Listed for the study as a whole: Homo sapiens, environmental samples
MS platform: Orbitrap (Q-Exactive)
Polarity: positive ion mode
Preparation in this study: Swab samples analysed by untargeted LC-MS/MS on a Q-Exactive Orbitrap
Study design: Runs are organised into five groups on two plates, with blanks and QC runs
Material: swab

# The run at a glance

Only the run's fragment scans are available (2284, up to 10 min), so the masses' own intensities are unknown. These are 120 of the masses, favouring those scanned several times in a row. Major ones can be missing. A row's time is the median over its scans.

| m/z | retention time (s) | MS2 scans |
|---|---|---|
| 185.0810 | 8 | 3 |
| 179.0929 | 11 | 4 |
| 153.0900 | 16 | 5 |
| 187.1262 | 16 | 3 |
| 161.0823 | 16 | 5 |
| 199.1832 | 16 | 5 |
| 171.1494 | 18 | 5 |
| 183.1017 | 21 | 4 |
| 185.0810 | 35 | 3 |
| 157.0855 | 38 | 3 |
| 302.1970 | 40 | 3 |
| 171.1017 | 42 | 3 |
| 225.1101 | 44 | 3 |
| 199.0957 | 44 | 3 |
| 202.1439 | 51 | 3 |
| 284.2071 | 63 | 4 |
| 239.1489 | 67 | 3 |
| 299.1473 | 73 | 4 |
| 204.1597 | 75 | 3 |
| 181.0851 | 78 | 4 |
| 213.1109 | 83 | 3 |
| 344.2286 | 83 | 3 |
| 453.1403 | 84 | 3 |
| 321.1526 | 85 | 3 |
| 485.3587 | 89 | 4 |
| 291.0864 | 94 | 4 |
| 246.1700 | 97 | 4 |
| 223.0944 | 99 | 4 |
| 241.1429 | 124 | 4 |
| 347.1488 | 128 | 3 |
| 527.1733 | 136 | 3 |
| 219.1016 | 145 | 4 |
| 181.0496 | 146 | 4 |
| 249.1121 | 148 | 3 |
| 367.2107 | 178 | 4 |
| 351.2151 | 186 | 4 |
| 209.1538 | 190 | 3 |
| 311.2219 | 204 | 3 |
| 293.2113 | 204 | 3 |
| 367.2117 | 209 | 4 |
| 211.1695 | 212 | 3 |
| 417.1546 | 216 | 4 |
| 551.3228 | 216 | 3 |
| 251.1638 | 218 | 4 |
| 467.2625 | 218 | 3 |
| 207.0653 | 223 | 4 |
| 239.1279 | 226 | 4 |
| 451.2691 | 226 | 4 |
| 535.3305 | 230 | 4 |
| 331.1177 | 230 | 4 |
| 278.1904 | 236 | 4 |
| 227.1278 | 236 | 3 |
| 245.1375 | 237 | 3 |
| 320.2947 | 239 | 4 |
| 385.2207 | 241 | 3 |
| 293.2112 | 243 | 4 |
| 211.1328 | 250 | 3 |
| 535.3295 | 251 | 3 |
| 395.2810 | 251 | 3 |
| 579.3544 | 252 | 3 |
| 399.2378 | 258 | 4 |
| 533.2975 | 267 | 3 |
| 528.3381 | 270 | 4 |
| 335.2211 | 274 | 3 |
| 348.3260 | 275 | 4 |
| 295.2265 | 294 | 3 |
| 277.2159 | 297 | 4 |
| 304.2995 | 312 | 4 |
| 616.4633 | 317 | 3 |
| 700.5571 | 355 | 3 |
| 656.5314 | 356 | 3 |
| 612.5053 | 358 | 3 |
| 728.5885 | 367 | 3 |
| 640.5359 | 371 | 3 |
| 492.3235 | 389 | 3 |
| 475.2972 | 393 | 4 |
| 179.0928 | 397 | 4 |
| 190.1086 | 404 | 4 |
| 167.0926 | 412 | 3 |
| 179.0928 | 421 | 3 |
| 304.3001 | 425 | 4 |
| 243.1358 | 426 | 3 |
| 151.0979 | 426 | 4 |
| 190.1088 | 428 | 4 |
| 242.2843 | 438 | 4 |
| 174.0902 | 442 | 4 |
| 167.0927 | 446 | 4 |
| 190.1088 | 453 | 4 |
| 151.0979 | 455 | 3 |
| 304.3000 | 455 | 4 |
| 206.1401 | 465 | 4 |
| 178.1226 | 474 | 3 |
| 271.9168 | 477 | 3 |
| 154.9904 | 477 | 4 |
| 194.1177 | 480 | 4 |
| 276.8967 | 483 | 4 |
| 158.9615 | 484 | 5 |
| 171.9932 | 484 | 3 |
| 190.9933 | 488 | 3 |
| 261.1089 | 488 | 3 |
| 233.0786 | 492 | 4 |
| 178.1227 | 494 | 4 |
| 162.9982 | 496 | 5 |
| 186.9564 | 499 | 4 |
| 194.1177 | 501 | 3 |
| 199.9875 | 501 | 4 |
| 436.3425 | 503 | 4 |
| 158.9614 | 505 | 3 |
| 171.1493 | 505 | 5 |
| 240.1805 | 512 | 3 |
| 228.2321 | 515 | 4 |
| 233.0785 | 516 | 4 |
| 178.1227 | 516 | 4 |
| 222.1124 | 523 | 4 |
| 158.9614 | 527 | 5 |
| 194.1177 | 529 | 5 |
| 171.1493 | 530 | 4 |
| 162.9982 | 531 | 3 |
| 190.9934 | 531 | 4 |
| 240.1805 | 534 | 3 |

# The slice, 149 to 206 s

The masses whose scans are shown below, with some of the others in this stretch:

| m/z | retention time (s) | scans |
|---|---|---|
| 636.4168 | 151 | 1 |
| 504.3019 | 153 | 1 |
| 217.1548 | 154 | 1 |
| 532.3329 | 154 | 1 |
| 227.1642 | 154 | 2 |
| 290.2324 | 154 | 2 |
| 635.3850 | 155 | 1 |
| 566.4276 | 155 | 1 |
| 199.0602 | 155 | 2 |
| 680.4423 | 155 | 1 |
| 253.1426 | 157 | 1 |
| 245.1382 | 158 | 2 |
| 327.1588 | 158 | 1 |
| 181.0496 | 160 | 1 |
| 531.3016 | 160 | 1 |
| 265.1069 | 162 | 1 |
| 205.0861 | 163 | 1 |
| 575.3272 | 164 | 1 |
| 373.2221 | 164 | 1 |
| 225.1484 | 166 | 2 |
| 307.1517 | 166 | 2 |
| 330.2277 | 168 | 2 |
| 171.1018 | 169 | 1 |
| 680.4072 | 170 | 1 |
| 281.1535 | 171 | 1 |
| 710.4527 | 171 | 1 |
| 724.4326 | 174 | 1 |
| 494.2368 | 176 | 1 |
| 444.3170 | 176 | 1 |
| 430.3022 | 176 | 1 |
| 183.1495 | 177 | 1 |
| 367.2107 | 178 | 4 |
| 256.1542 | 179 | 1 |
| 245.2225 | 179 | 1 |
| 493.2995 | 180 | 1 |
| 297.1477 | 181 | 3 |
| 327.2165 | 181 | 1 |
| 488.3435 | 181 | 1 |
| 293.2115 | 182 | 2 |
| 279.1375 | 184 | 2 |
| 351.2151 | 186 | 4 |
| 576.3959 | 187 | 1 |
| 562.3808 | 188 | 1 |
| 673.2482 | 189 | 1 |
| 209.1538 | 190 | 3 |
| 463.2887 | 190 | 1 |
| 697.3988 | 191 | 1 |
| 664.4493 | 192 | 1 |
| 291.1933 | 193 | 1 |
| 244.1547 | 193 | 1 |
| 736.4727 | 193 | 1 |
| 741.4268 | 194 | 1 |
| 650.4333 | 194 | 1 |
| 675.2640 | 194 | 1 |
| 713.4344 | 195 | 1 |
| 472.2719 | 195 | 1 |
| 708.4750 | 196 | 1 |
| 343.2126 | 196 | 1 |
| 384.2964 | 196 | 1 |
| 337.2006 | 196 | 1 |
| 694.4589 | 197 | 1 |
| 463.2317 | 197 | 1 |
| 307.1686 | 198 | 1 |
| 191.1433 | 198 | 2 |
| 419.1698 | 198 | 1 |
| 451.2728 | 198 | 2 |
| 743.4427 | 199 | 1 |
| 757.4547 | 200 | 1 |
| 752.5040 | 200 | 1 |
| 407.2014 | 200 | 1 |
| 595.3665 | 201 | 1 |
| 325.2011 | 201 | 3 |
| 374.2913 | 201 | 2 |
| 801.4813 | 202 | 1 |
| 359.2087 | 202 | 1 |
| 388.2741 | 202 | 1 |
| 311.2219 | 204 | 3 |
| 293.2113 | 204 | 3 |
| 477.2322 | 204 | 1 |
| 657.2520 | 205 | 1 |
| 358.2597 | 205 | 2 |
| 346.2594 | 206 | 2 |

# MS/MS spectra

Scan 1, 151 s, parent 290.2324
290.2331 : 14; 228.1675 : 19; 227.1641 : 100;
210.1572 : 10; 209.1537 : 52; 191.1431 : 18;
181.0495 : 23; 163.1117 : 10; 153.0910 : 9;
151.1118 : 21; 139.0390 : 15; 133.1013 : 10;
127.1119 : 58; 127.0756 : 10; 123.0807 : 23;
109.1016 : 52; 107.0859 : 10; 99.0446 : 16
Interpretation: Ion C15H32NO4+, likely [M+NH4]+ of C15H28O4; structure open. Confidence 0.86.
Fragment ions:
  290.2331: C15H32NO4+ (precursor)
  227.1641: C13H23O3+
  209.1537: C13H21O2+
  191.1431: C13H19O+
  153.0910: C9H13O2+
  151.1118: C10H15O+
  133.1013: C10H13+
  127.1119: C8H15O+
  127.0756: C7H11O2+
  109.1016: C8H13+
  107.0859: C8H11+
  99.0446: C5H7O2+

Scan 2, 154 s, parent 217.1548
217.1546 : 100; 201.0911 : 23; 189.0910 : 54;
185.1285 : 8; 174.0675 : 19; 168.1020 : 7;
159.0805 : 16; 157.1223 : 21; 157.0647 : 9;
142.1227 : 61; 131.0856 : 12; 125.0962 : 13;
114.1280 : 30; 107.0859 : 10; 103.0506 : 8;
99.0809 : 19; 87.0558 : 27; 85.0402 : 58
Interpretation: Best ion formula, uncertain: C10H21N2O3+. Confidence 0.81.
Fragment ions:
  217.1546: C10H21N2O3+ (precursor)
  185.1285: C9H17N2O2+ (CH4O lost)
  168.1020: C9H14NO2+
  157.1223: C9H17O2+ (CH4N2O lost)
  142.1227: C8H16NO+ (C2H5NO2 lost)
  125.0962: C8H13O+ (C2H8N2O2 lost)
  114.1280: C7H16N+
  107.0859: C8H11+
  103.0506: C3H7N2O2+
  99.0809: C6H11O+
  87.0558: C3H7N2O+
  85.0402: C3H5N2O+

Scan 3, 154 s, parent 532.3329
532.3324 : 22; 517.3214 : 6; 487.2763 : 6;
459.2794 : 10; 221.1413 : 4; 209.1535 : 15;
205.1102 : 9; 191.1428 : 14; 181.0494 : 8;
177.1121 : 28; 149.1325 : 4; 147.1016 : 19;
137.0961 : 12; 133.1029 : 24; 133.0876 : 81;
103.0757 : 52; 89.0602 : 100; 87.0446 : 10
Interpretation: Ion C23H50NO12+, likely [M+NH4]+ of C23H46O12; structure open. Confidence 0.83.
Fragment ions:
  532.3324: C23H50NO12+ (precursor)
  487.2763: C21H43O12+ (C2H7N lost)
  459.2794: C20H43O11+ (C3H7NO lost)
  209.1535: C13H21O2+
  191.1428: C13H19O+
  181.0494: C9H9O4+
  177.1121: C8H17O4+
  149.1325: C11H17+
  147.1016: C7H15O3+
  137.0961: C9H13O+
  103.0757: C5H11O2+
  89.0602: C4H9O2+
  87.0446: C4H7O2+

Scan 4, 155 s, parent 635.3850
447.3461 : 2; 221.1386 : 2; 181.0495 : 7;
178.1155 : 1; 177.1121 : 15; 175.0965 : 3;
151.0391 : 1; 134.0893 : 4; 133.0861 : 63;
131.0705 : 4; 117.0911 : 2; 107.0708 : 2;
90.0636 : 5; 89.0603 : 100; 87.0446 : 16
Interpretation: Likely HO-PEG14-OH, OCCOCCOCCOCCOCCOCCOCCOCCOCCOCCOCCOCCOCCOCCO (C28H58O15, [M+H]+). Confidence 0.83. Class: Organooxygen compounds.
Candidates for C28H58O15 [M+H]+, with the chance of each:
  HO-PEG14-OH, OCCOCCOCCOCCOCCOCCOCCOCCOCCOCCOCCOCCOCCOCCO, p=0.83
  other, p=0.17
Fragment ions:
  181.0495: C9H9O4+
  177.1121: C8H17O4+ from *CCOCCOCCOCCO
  133.0861: C6H13O3+ from *CCOCCOCCO
  131.0705: C6H11O3+
  89.0603: C4H9O2+ from *CCOCCO
  87.0446: C4H7O2+

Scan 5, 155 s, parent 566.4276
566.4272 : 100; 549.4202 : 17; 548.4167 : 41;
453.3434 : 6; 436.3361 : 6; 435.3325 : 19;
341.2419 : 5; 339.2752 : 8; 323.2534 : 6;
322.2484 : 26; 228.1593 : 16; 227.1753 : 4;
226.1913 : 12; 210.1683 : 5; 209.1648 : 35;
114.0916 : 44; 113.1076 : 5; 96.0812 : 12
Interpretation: [M+H]+ of C30H55N5O5; best candidate, uncertain: O=C1CCCCCNC(=O)CCCCCNC(=O)CCCCCNC(=O)CCCCCNC(=O)CCCCCN1. Confidence 0.57.
Candidates for C30H55N5O5 [M+H]+, with the chance of each:
  O=C1CCCCCNC(=O)CCCCCNC(=O)CCCCCNC(=O)CCCCCNC(=O)CCCCCN1, p=0.57
  other, p=0.43
Fragment ions:
  566.4272: C30H56N5O5+ (precursor)
  548.4167: C30H54N5O4+ (H2O lost)
  453.3434: C24H45N4O4+
  435.3325: C24H43N4O3+
  339.2752: C18H35N4O2+
  322.2484: C18H32N3O2+
  228.1593: C12H22NO3+
  227.1753: C12H23N2O2+
  226.1913: C12H24N3O+
  209.1648: C12H21N2O+
  114.0916: C6H12NO+
  113.1076: C6H13N2+
  96.0812: C6H10N+

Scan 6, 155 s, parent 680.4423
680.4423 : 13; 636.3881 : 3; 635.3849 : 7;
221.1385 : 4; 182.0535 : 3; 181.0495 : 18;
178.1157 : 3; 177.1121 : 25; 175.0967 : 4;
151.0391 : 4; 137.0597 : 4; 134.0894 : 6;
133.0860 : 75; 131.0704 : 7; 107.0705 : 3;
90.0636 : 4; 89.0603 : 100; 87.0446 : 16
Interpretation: Ion C30H66NO15+, likely [M+NH4]+ of C30H62O15; structure open. Confidence 0.86. Class: Organooxygen compounds.
Candidates for C30H62O15 [M+NH4]+, with the chance of each:
  CCOCCOCCOCCOCCOCCOCCOCCOCCOCCOCCOCCOCCOCCOCCO, p=0.43
  OCCOCCOCCOCCOCCOCCOCCCCOCCOCCOCCOCCOCCOCCOCCO, p=0.17
  other, p=0.40
Fragment ions:
  680.4423: C30H66NO15+ (precursor)
  635.3849: C28H59O15+ (C2H7N lost)
  221.1385: C10H21O5+
  181.0495: C9H9O4+
  177.1121: C8H17O4+
  133.0860: C6H13O3+
  131.0704: C6H11O3+
  89.0603: C4H9O2+
  87.0446: C4H7O2+

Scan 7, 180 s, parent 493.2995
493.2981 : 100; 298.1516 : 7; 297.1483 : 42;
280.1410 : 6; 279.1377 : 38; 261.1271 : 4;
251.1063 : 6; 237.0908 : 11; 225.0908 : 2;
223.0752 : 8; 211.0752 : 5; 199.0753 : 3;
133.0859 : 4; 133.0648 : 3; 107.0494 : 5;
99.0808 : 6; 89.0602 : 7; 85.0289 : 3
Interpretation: Fragments with one fitting formula: 107.0494 C7H7O+, 99.0808 C6H11O+, 89.0602 C4H9O2+, 85.0289 C4H5O2+. Often a marker: 89.0602 (polyethylene glycol unit); isomers are possible.

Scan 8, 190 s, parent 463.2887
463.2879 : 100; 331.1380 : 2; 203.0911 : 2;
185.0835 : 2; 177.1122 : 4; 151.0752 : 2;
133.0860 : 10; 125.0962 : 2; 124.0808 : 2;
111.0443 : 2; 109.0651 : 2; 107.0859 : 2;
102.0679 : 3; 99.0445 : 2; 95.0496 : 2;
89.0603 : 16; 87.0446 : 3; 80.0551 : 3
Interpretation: Best ion formula, uncertain: C21H44NaO9+. This ion alone may not settle the call. Confidence 0.55.
Fragment ions:
  463.2879: C21H44NaO9+ (precursor)
  203.0911: C9H15O5+
  177.1122: C8H17O4+
  151.0752: C9H11O2+
  133.0860: C6H13O3+
  125.0962: C8H13O+
  111.0443: C6H7O2+
  109.0651: C7H9O+
  107.0859: C8H11+
  99.0445: C5H7O2+
  95.0496: C6H7O+
  89.0603: C4H9O2+
  87.0446: C4H7O2+

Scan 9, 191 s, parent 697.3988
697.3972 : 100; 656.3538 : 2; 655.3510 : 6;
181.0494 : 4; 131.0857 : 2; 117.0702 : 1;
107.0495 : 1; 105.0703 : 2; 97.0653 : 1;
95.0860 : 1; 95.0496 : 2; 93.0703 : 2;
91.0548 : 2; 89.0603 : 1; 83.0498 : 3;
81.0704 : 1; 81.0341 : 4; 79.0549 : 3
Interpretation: Ion C31H62NaO15+, likely [M+Na]+ of C31H62O15; structure open. This ion alone may not settle the call. Confidence 0.77.
Fragment ions:
  697.3972: C31H62NaO15+ (precursor)
  655.3510: C28H56NaO15+ (C3H6 lost)
  181.0494: C9H9O4+
  131.0857: C10H11+
  117.0702: C9H9+
  107.0495: C7H7O+
  105.0703: C8H9+
  97.0653: C6H9O+
  95.0860: C7H11+
  95.0496: C6H7O+
  93.0703: C7H9+
  91.0548: C7H7+
  89.0603: C4H9O2+
  83.0498: C5H7O+
  81.0704: C6H9+
  81.0341: C5H5O+
  79.0549: C6H7+

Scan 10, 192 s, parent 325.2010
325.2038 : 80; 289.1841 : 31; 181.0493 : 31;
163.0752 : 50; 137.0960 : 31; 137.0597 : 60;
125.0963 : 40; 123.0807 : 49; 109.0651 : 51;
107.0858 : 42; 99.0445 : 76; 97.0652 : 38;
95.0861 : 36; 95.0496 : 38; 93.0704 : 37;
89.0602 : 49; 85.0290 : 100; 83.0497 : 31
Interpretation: Formula candidates: C18H29O5+ 0.77. If C18H29O5+: fragments: 181.0493 C9H9O4+, 163.0752 C10H11O2+, 137.0960 C9H13O+, 137.0597 C8H9O2+, 125.0963 C8H13O+, 109.0651 C7H9O+, 107.0858 C8H11+, 99.0445 C5H7O2+, 97.0652 C6H9O+, 95.0861 C7H11+, 95.0496 C6H7O+, 93.0704 C7H9+, 85.0290 C4H5O2+, 83.0497 C5H7O+.

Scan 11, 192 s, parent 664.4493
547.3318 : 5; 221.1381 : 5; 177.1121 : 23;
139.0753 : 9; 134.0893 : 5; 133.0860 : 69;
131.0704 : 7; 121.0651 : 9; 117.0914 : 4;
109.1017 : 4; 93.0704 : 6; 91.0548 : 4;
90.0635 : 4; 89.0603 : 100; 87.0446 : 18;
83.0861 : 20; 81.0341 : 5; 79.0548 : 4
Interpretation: Ion C30H66NO14+, likely [M+NH4]+ of C30H62O14; structure open. This scan alone may not settle the call. Confidence 0.89.
Fragment ions:
  547.3318: C24H51O13+
  221.1381: C10H21O5+
  177.1121: C8H17O4+
  139.0753: C8H11O2+
  133.0860: C6H13O3+
  131.0704: C6H11O3+
  121.0651: C8H9O+
  117.0914: C6H13O2+
  109.1017: C8H13+
  93.0704: C7H9+
  89.0603: C4H9O2+
  87.0446: C4H7O2+
  83.0861: C6H11+
  81.0341: C5H5O+
  79.0548: C6H7+

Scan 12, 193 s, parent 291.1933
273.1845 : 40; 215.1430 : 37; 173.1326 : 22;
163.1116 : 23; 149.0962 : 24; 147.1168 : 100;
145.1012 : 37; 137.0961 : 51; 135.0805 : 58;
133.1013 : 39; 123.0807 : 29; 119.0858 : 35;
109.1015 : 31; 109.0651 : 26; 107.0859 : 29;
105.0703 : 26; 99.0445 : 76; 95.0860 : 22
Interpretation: Ion C18H27O3+, likely [M+H]+ of C18H26O3; structure open. Confidence 0.80.
Fragment ions:
  273.1845: C18H25O2+ (H2O lost)
  215.1430: C15H19O+ (C3H8O2 lost)
  173.1326: C13H17+
  163.1116: C11H15O+
  149.0962: C10H13O+
  147.1168: C11H15+
  145.1012: C11H13+
  137.0961: C9H13O+
  135.0805: C9H11O+
  133.1013: C10H13+
  119.0858: C9H11+
  109.1015: C8H13+
  109.0651: C7H9O+
  107.0859: C8H11+
  105.0703: C8H9+
  99.0445: C5H7O2+
  95.0860: C7H11+

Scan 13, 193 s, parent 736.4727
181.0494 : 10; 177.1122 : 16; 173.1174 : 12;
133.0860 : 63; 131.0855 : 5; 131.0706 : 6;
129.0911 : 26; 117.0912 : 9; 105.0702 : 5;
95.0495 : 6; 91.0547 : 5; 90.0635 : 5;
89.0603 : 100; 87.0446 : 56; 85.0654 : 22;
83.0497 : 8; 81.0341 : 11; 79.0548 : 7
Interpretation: Best ion formula, uncertain: C33H70NO16+. Confidence 0.68.
Candidates for C33H66O16 [M+NH4]+, with the chance of each:
  C=CCOCCOCCOCCOCCOCCOCCOCCOCCOCCOCCOCCOCCOCCOCCOCCO, p=0.27
  C=C(C)OCCOCCOCCOCCOCCOCCOCCOCCOCCOCCOCCOCCOCCOCCOCCO (in silico), p=0.03
  other, p=0.70
Fragment ions:
  181.0494: C9H9O4+
  177.1122: C8H17O4+
  173.1174: C9H17O3+
  133.0860: C6H13O3+
  131.0855: C10H11+
  131.0706: C6H11O3+
  129.0911: C7H13O2+
  117.0912: C6H13O2+
  105.0702: C8H9+
  95.0495: C6H7O+
  91.0547: C7H7+
  89.0603: C4H9O2+
  87.0446: C4H7O2+
  85.0654: C5H9O+
  83.0497: C5H7O+
  81.0341: C5H5O+
  79.0548: C6H7+

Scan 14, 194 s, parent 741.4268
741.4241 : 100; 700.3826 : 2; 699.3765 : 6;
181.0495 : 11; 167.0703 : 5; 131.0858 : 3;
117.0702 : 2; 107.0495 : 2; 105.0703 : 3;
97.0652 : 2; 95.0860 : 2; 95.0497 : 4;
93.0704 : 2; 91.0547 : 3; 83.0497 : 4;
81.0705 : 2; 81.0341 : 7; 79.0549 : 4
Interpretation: Fragments with one fitting formula: 131.0858 C10H11+, 117.0702 C9H9+, 107.0495 C7H7O+, 105.0703 C8H9+, 97.0652 C6H9O+, 95.0860 C7H11+, 95.0497 C6H7O+, 93.0704 C7H9+, 91.0547 C7H7+, 83.0497 C5H7O+, 81.0705 C6H9+, 81.0341 C5H5O+, 79.0549 C6H7+. Often a marker: 91.0547 (benzyl or tropylium); isomers are possible.

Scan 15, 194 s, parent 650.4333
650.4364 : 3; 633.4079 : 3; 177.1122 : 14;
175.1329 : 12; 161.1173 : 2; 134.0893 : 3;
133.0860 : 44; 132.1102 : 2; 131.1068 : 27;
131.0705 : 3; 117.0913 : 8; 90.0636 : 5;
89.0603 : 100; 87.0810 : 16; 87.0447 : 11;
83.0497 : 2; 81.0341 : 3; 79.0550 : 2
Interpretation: Ion C29H64NO14+, likely [M+NH4]+ of C29H60O14; structure open. Confidence 0.73. Class: Organooxygen compounds.
Candidates for C29H60O14 [M+NH4]+, with the chance of each:
  CCCOCCOCCOCCOCCOCCOCCOCCOCCOCCOCCOCCOCCOCCO (in silico), p=0.09
  CC(C)OCCOCCOCCOCCOCCOCCOCCOCCOCCOCCOCCOCCOCCO (in silico), p=0.06
  other, p=0.85
Fragment ions:
  650.4364: C29H64NO14+ (precursor)
  177.1122: C8H17O4+
  175.1329: C9H19O3+
  133.0860: C6H13O3+
  131.1068: C7H15O2+
  117.0913: C6H13O2+
  89.0603: C4H9O2+
  87.0810: C5H11O+
  87.0447: C4H7O2+

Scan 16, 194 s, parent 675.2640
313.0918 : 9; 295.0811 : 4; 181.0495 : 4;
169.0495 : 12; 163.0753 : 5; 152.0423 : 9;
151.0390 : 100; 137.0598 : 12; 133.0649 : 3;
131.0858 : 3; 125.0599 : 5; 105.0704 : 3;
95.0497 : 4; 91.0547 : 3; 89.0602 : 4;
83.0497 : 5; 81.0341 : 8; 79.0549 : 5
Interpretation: Tentatively COc1cc(CC(CO)C(CO)Cc2ccc(OC3OC(COC(=O)c4ccc(O)c(OC)c4)C(O)C(O)C3O)c(OC)c2)ccc1O or a related isomer (C34H42O14, [M+H]+). Confidence 0.52. Class: Lignan glycosides.
Candidates for C34H42O14 [M+H]+, with the chance of each:
  COc1cc(CC(CO)C(CO)Cc2ccc(OC3OC(COC(=O)c4ccc(O)c(OC)c4)C(O)C(O)C3O)c(OC)c2)ccc1O, p=0.41
  other, p=0.59
Fragment ions:
  313.0918: C14H17O8+
  181.0495: C9H9O4+
  169.0495: C8H9O4+
  163.0753: C10H11O2+
  151.0390: C8H7O3+
  137.0598: C8H9O2+
  125.0599: C7H9O2+
  83.0497: C5H7O+
  81.0341: C5H5O+
  79.0549: C6H7+

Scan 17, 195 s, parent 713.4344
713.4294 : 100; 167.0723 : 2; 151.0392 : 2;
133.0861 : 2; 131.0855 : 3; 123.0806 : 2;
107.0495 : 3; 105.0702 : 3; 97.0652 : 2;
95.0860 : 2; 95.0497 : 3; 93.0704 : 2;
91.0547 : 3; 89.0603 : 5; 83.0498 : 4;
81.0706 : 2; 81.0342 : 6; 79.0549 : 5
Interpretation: Best ion formula, uncertain: C32H66NaO15+. This ion alone may not settle the call. Confidence 0.51.
Fragment ions:
  713.4294: C32H66NaO15+ (precursor)
  151.0392: C8H7O3+
  133.0861: C6H13O3+
  131.0855: C10H11+
  107.0495: C7H7O+
  105.0702: C8H9+
  97.0652: C6H9O+
  95.0860: C7H11+
  95.0497: C6H7O+
  93.0704: C7H9+
  91.0547: C7H7+
  89.0603: C4H9O2+
  83.0498: C5H7O+
  81.0706: C6H9+
  81.0342: C5H5O+
  79.0549: C6H7+

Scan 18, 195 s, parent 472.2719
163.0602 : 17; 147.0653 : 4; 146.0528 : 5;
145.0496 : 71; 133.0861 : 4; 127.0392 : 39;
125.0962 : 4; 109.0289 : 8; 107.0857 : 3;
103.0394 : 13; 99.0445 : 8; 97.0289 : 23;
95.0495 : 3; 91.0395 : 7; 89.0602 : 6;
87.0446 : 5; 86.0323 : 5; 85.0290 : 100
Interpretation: Fragments with one fitting formula: 109.0289 C6H5O2+, 103.0394 C4H7O3+, 99.0445 C5H7O2+, 97.0289 C5H5O2+, 91.0395 C3H7O3+, 89.0602 C4H9O2+, 85.0290 C4H5O2+. Formula candidates: C27H38NO6+ 0.11.

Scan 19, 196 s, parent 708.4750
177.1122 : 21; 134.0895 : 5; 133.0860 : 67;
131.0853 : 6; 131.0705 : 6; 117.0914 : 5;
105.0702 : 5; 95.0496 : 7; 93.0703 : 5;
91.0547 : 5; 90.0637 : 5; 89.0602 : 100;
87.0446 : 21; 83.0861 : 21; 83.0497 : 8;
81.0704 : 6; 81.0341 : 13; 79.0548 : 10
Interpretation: Composition C32H70NO15+; not identified further. This scan alone may not settle the call. Confidence 0.90.
Fragment ions:
  177.1122: C8H17O4+
  133.0860: C6H13O3+
  131.0853: C10H11+
  131.0705: C6H11O3+
  117.0914: C6H13O2+
  105.0702: C8H9+
  95.0496: C6H7O+
  93.0703: C7H9+
  91.0547: C7H7+
  89.0602: C4H9O2+
  87.0446: C4H7O2+
  83.0861: C6H11+
  83.0497: C5H7O+
  81.0704: C6H9+
  81.0341: C5H5O+
  79.0548: C6H7+

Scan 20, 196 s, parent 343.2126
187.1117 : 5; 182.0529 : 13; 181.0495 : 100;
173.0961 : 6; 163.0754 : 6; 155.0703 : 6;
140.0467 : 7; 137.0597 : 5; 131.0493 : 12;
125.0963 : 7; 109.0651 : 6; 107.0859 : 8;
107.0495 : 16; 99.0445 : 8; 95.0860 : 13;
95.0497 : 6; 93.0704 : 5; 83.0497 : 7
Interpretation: Best ion formula, uncertain: C18H31O6+. This scan alone may not settle the call. Confidence 0.79.
Fragment ions:
  187.1117: C13H15O+
  181.0495: C9H9O4+
  173.0961: C12H13O+
  163.0754: C10H11O2+
  155.0703: C8H11O3+
  137.0597: C8H9O2+
  131.0493: C9H7O+
  125.0963: C8H13O+
  109.0651: C7H9O+
  107.0859: C8H11+
  107.0495: C7H7O+
  99.0445: C5H7O2+
  95.0860: C7H11+
  95.0497: C6H7O+
  93.0704: C7H9+
  83.0497: C5H7O+

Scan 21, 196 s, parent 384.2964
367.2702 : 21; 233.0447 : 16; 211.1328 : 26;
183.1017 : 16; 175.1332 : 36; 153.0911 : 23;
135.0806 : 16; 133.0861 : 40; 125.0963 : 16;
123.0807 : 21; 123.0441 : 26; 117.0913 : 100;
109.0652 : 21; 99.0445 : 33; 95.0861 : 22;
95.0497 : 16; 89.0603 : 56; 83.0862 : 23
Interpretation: Ion C18H42NO7+, likely [M+NH4]+ of C18H38O7; structure open. Confidence 0.89. Class: Organooxygen compounds.
Candidates for C18H38O7 [M+NH4]+, with the chance of each:
  OCCCOCCCOCCCOCCCOCCCOCCCO, p=0.18
  other, p=0.82
Fragment ions:
  367.2702: C18H39O7+ (NH3 lost)
  211.1328: C12H19O3+
  183.1017: C10H15O3+
  175.1332: C9H19O3+
  153.0911: C9H13O2+
  135.0806: C9H11O+
  133.0861: C6H13O3+
  125.0963: C8H13O+
  123.0441: C7H7O2+
  117.0913: C6H13O2+
  109.0652: C7H9O+
  99.0445: C5H7O2+
  95.0861: C7H11+
  95.0497: C6H7O+
  89.0603: C4H9O2+
  83.0862: C6H11+

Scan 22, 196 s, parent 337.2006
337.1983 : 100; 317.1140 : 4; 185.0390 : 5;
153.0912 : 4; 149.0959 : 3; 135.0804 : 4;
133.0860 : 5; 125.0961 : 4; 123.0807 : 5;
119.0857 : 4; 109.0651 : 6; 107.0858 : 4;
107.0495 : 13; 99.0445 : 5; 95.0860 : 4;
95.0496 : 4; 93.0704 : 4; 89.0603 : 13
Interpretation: Formula candidates: C19H29O5+ 0.70. If C19H29O5+: peaks explained: 153.0912 C9H13O2+, 149.0959 C10H13O+, 135.0804 C9H11O+, 125.0961 C8H13O+, 119.0857 C9H11+, 109.0651 C7H9O+, 107.0858 C8H11+, 107.0495 C7H7O+, 99.0445 C5H7O2+, 95.0860 C7H11+, 95.0496 C6H7O+, 93.0704 C7H9+. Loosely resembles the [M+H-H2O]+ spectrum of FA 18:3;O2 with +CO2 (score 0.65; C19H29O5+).

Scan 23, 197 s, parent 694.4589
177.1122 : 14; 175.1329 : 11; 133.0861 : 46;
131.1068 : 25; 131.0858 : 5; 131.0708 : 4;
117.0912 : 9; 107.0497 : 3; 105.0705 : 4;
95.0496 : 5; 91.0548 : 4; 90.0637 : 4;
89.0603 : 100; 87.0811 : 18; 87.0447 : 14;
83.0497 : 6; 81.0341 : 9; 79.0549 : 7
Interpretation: Best ion formula, uncertain: C31H68NO15+. Confidence 0.54.
Candidates for C31H64O15 [M+NH4]+, with the chance of each:
  CCCOCCOCCOCCOCCOCCOCCOCCOCCOCCOCCOCCOCCOCCOCCO, p=0.26
  other, p=0.74
Fragment ions:
  177.1122: C8H17O4+
  175.1329: C9H19O3+
  133.0861: C6H13O3+
  131.1068: C7H15O2+
  131.0858: C10H11+
  131.0708: C6H11O3+
  117.0912: C6H13O2+
  105.0705: C8H9+
  95.0496: C6H7O+
  91.0548: C7H7+
  89.0603: C4H9O2+
  87.0811: C5H11O+
  87.0447: C4H7O2+
  83.0497: C5H7O+
  81.0341: C5H5O+
  79.0549: C6H7+

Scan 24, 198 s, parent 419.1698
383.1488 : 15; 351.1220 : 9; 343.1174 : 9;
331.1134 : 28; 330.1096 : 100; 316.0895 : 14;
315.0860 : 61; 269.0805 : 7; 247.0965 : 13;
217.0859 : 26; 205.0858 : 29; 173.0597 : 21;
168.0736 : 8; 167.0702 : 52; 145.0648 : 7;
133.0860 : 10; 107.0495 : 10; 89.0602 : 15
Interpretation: Likely syringaresinol, COc1cc(C2OCC3C(c4cc(OC)c(O)c(OC)c4)OCC23)cc(OC)c1O or a close isomer (C22H26O8, [M+H]+). Confidence 0.79.
Candidates for C22H26O8 [M+H]+, with the chance of each:
  syringaresinol, COc1cc(C2OCC3C(c4cc(OC)c(O)c(OC)c4)OCC23)cc(OC)c1O, p=0.33
  other, p=0.67
Fragment ions:
  383.1488: C22H23O6+ (2 H2O lost)
  351.1220: C21H19O5+
  343.1174: C19H19O6+ (C3H8O2 lost)
  330.1096: C18H18O6+•
  315.0860: C17H15O6+
  269.0805: C16H13O4+
  247.0965: C14H15O4+
  217.0859: C13H13O3+
  205.0858: C12H13O3+
  173.0597: C11H9O2+
  167.0702: C9H11O3+
  145.0648: C10H9O+
  133.0860: C6H13O3+
  107.0495: C7H7O+
  89.0602: C4H9O2+

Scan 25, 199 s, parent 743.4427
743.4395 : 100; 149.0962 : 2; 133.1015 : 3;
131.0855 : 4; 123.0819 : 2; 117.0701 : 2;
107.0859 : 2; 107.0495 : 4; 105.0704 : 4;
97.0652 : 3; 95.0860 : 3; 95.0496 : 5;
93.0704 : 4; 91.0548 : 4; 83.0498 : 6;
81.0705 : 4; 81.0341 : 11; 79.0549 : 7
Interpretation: Best ion formula, uncertain: C33H68NaO16+. This ion alone may not settle the call. Confidence 0.56.
Fragment ions:
  743.4395: C33H68NaO16+ (precursor)
  149.0962: C10H13O+
  133.1015: C10H13+
  131.0855: C10H11+
  117.0701: C9H9+
  107.0859: C8H11+
  107.0495: C7H7O+
  105.0704: C8H9+
  97.0652: C6H9O+
  95.0860: C7H11+
  95.0496: C6H7O+
  93.0704: C7H9+
  91.0548: C7H7+
  83.0498: C5H7O+
  81.0705: C6H9+
  81.0341: C5H5O+
  79.0549: C6H7+

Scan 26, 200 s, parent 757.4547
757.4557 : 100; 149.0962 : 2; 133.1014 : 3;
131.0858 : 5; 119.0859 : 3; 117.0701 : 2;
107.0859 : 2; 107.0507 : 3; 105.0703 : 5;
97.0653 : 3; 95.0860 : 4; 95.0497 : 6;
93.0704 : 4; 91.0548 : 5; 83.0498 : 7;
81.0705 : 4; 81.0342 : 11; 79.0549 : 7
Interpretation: Best ion formula, uncertain: C34H70NaO16+. This ion alone may not settle the call. Confidence 0.66.
Fragment ions:
  757.4557: C34H70NaO16+ (precursor)
  149.0962: C10H13O+
  133.1014: C10H13+
  131.0858: C10H11+
  119.0859: C9H11+
  117.0701: C9H9+
  107.0859: C8H11+
  105.0703: C8H9+
  97.0653: C6H9O+
  95.0860: C7H11+
  95.0497: C6H7O+
  93.0704: C7H9+
  91.0548: C7H7+
  83.0498: C5H7O+
  81.0705: C6H9+
  81.0342: C5H5O+
  79.0549: C6H7+

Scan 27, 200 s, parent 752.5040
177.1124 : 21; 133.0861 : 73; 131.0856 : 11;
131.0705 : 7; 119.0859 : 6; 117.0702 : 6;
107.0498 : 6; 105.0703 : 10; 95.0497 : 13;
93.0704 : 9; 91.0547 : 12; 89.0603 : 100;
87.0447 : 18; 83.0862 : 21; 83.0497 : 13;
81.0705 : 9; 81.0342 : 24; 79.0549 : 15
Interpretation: Best ion formula, uncertain: C34H74NO16+. This scan alone may not settle the call. Confidence 0.64.
Fragment ions:
  177.1124: C8H17O4+
  133.0861: C6H13O3+
  131.0856: C10H11+
  131.0705: C6H11O3+
  119.0859: C9H11+
  117.0702: C9H9+
  107.0498: C7H7O+
  105.0703: C8H9+
  95.0497: C6H7O+
  93.0704: C7H9+
  91.0547: C7H7+
  89.0603: C4H9O2+
  87.0447: C4H7O2+
  83.0862: C6H11+
  83.0497: C5H7O+
  81.0705: C6H9+
  81.0342: C5H5O+
  79.0549: C6H7+

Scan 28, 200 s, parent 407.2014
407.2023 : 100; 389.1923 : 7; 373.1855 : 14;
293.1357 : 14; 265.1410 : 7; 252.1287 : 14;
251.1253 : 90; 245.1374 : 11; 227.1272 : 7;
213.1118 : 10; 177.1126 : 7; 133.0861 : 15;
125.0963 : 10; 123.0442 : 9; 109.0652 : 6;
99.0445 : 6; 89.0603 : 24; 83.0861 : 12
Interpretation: Fragments with one fitting formula: 109.0652 C7H9O+, 99.0445 C5H7O2+, 89.0603 C4H9O2+, 83.0861 C6H11+. Often a marker: 89.0603 (polyethylene glycol unit); isomers are possible. Formula candidates: C17H31N2O9+ 0.44.

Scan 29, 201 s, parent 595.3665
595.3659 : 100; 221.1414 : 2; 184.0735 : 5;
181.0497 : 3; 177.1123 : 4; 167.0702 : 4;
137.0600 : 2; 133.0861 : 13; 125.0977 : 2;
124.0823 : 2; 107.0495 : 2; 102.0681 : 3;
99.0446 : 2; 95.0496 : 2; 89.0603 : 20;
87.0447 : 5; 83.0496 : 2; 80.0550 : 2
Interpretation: Best ion formula, uncertain: C27H56NaO12+. Confidence 0.70. Class: Organooxygen compounds. This ion alone may not settle the call.
Fragment ions:
  595.3659: C27H56NaO12+ (precursor)
  181.0497: C9H9O4+
  177.1123: C8H17O4+
  167.0702: C9H11O3+
  137.0600: C8H9O2+
  133.0861: C6H13O3+
  107.0495: C7H7O+
  99.0446: C5H7O2+
  95.0496: C6H7O+
  89.0603: C4H9O2+
  87.0447: C4H7O2+
  83.0496: C5H7O+

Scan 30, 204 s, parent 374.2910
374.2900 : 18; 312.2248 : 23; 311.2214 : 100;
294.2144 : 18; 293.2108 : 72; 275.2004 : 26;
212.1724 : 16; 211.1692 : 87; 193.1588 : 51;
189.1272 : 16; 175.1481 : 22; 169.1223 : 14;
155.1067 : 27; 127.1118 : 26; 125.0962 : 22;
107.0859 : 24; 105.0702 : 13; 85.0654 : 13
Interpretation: Best ion formula, uncertain: C20H40NO5+. This scan alone may not settle the call. Confidence 0.81.
Fragment ions:
  374.2900: C20H40NO5+ (precursor)
  311.2214: C18H31O4+
  293.2108: C18H29O3+
  275.2004: C18H27O2+
  211.1692: C13H23O2+
  193.1588: C13H21O+
  189.1272: C13H17O+
  175.1481: C13H19+
  169.1223: C10H17O2+
  155.1067: C9H15O2+
  127.1118: C8H15O+
  125.0962: C8H13O+
  107.0859: C8H11+
  105.0702: C8H9+
  85.0654: C5H9O+

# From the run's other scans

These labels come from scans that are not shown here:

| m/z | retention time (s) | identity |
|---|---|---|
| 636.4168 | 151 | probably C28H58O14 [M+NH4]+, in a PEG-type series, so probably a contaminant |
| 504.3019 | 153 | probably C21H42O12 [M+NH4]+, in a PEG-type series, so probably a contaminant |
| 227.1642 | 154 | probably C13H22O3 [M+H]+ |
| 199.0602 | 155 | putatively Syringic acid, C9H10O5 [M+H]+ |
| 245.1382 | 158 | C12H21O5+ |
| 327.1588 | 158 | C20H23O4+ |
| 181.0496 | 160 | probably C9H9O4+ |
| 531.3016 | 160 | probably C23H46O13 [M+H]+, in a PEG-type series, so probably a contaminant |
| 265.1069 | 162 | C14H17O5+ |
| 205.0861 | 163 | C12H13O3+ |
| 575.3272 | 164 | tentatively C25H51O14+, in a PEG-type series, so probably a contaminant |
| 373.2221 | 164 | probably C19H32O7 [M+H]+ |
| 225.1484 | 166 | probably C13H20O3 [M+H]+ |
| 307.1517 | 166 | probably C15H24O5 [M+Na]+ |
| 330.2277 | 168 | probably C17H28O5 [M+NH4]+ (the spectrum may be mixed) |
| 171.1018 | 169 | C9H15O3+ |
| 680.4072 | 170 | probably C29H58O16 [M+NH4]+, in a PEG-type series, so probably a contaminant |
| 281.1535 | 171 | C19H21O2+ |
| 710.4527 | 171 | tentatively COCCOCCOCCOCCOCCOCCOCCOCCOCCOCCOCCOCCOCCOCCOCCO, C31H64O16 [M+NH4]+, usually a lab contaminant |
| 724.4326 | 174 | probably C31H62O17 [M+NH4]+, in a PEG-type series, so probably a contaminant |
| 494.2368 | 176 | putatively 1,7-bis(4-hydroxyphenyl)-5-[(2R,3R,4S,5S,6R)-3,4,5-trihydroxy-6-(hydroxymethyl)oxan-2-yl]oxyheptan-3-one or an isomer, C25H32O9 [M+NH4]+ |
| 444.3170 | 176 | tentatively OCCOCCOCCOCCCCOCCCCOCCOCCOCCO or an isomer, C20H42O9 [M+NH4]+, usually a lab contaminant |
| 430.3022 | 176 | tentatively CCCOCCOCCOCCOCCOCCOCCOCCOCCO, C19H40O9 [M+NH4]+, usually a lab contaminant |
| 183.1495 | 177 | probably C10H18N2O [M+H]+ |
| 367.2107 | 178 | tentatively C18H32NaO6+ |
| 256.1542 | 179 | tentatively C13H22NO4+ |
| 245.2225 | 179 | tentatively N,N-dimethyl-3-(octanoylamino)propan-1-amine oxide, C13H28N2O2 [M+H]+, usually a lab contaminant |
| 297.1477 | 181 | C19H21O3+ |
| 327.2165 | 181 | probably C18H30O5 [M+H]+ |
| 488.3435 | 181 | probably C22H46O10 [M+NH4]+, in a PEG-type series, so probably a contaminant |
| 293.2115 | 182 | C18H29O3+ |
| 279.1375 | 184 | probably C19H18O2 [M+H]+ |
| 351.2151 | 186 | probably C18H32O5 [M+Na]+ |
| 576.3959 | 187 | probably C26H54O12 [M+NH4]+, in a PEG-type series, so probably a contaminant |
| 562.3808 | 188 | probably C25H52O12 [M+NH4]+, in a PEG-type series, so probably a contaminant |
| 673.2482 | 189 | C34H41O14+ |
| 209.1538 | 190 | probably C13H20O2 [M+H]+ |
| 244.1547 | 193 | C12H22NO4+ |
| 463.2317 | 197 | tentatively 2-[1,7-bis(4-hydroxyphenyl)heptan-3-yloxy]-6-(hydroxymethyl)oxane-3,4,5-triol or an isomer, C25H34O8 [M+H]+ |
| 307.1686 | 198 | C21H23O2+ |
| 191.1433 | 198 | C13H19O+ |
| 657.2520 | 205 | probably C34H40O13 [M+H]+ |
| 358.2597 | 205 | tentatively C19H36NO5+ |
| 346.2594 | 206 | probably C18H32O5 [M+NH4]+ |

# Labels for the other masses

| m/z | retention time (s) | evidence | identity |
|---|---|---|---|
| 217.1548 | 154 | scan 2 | tentatively C10H21N2O3+ |
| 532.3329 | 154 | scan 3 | probably C23H46O12 [M+NH4]+, in a PEG-type series, so probably a contaminant |
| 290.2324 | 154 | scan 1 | probably C15H28O4 [M+NH4]+ |
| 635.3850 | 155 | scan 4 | likely HO-PEG14-OH, C28H58O15 [M+H]+, usually a lab contaminant |
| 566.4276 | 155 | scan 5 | tentatively O=C1CCCCCNC(=O)CCCCCNC(=O)CCCCCNC(=O)CCCCCNC(=O)CCCCCN1, C30H55N5O5 [M+H]+, usually a lab contaminant |
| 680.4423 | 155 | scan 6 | probably C30H62O15 [M+NH4]+, in a PEG-type series, so probably a contaminant |
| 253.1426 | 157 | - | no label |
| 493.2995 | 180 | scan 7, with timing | probably [M+Na]+ of the molecule that gives 488.3435 (C22H46O10), in a PEG-type series, so probably a contaminant |
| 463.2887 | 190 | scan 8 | tentatively C21H44NaO9+ |
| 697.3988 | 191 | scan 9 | probably C31H62O15 [M+Na]+ |
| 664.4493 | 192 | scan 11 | probably C30H62O14 [M+NH4]+, in a PEG-type series, so probably a contaminant |
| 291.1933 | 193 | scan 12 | probably C18H26O3 [M+H]+ |
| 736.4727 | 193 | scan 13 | tentatively C33H70NO16+, in a PEG-type series, so probably a contaminant |
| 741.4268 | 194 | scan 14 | no label |
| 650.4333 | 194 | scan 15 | probably C29H60O14 [M+NH4]+, in a PEG-type series, so probably a contaminant |
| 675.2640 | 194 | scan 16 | tentatively COc1cc(CC(CO)C(CO)Cc2ccc(OC3OC(COC(=O)c4ccc(O)c(OC)c4)C(O)C(O)C3O)c(OC)c2)ccc1O or an isomer, C34H42O14 [M+H]+ |
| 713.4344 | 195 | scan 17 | tentatively C32H66NaO15+ |
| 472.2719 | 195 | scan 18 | no label |
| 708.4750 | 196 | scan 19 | probably C32H70NO15+, in a PEG-type series, so probably a contaminant |
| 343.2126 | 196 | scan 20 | tentatively C18H31O6+ |
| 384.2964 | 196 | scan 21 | probably C18H38O7 [M+NH4]+ |
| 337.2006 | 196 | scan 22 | no label |
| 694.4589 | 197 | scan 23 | tentatively C31H68NO15+, in a PEG-type series, so probably a contaminant |
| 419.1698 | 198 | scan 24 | likely syringaresinol or an isomer, C22H26O8 [M+H]+ |
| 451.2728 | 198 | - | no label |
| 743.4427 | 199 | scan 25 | tentatively C33H68NaO16+ |
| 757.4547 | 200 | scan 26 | tentatively C34H70NaO16+ |
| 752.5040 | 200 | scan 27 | tentatively C34H74NO16+, in a PEG-type series, so probably a contaminant |
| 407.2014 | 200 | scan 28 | no label |
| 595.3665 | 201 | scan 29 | tentatively C27H56NaO12+ |
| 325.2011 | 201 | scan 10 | no label |
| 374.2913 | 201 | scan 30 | tentatively C20H40NO5+ |
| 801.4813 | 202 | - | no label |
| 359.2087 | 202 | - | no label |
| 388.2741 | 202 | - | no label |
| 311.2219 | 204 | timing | probably [M+H-H2O]+ of the molecule that gives 346.2594 (C18H32O5) |
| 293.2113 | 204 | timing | probably [M+H-2H2O]+ of the molecule that gives 346.2594 (C18H32O5) |
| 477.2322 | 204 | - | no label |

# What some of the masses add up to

- At 181 s, 2 masses probably come from one molecule, C22H46O10, in a PEG-type series, so probably a contaminant: 488.3435 [M+NH4]+ and 493.2995 [M+Na]+.
- At 206 s, 3 masses probably come from one molecule, C18H32O5: 346.2594 [M+NH4]+, 311.2219 [M+H-H2O]+ and 293.2113 [M+H-2H2O]+.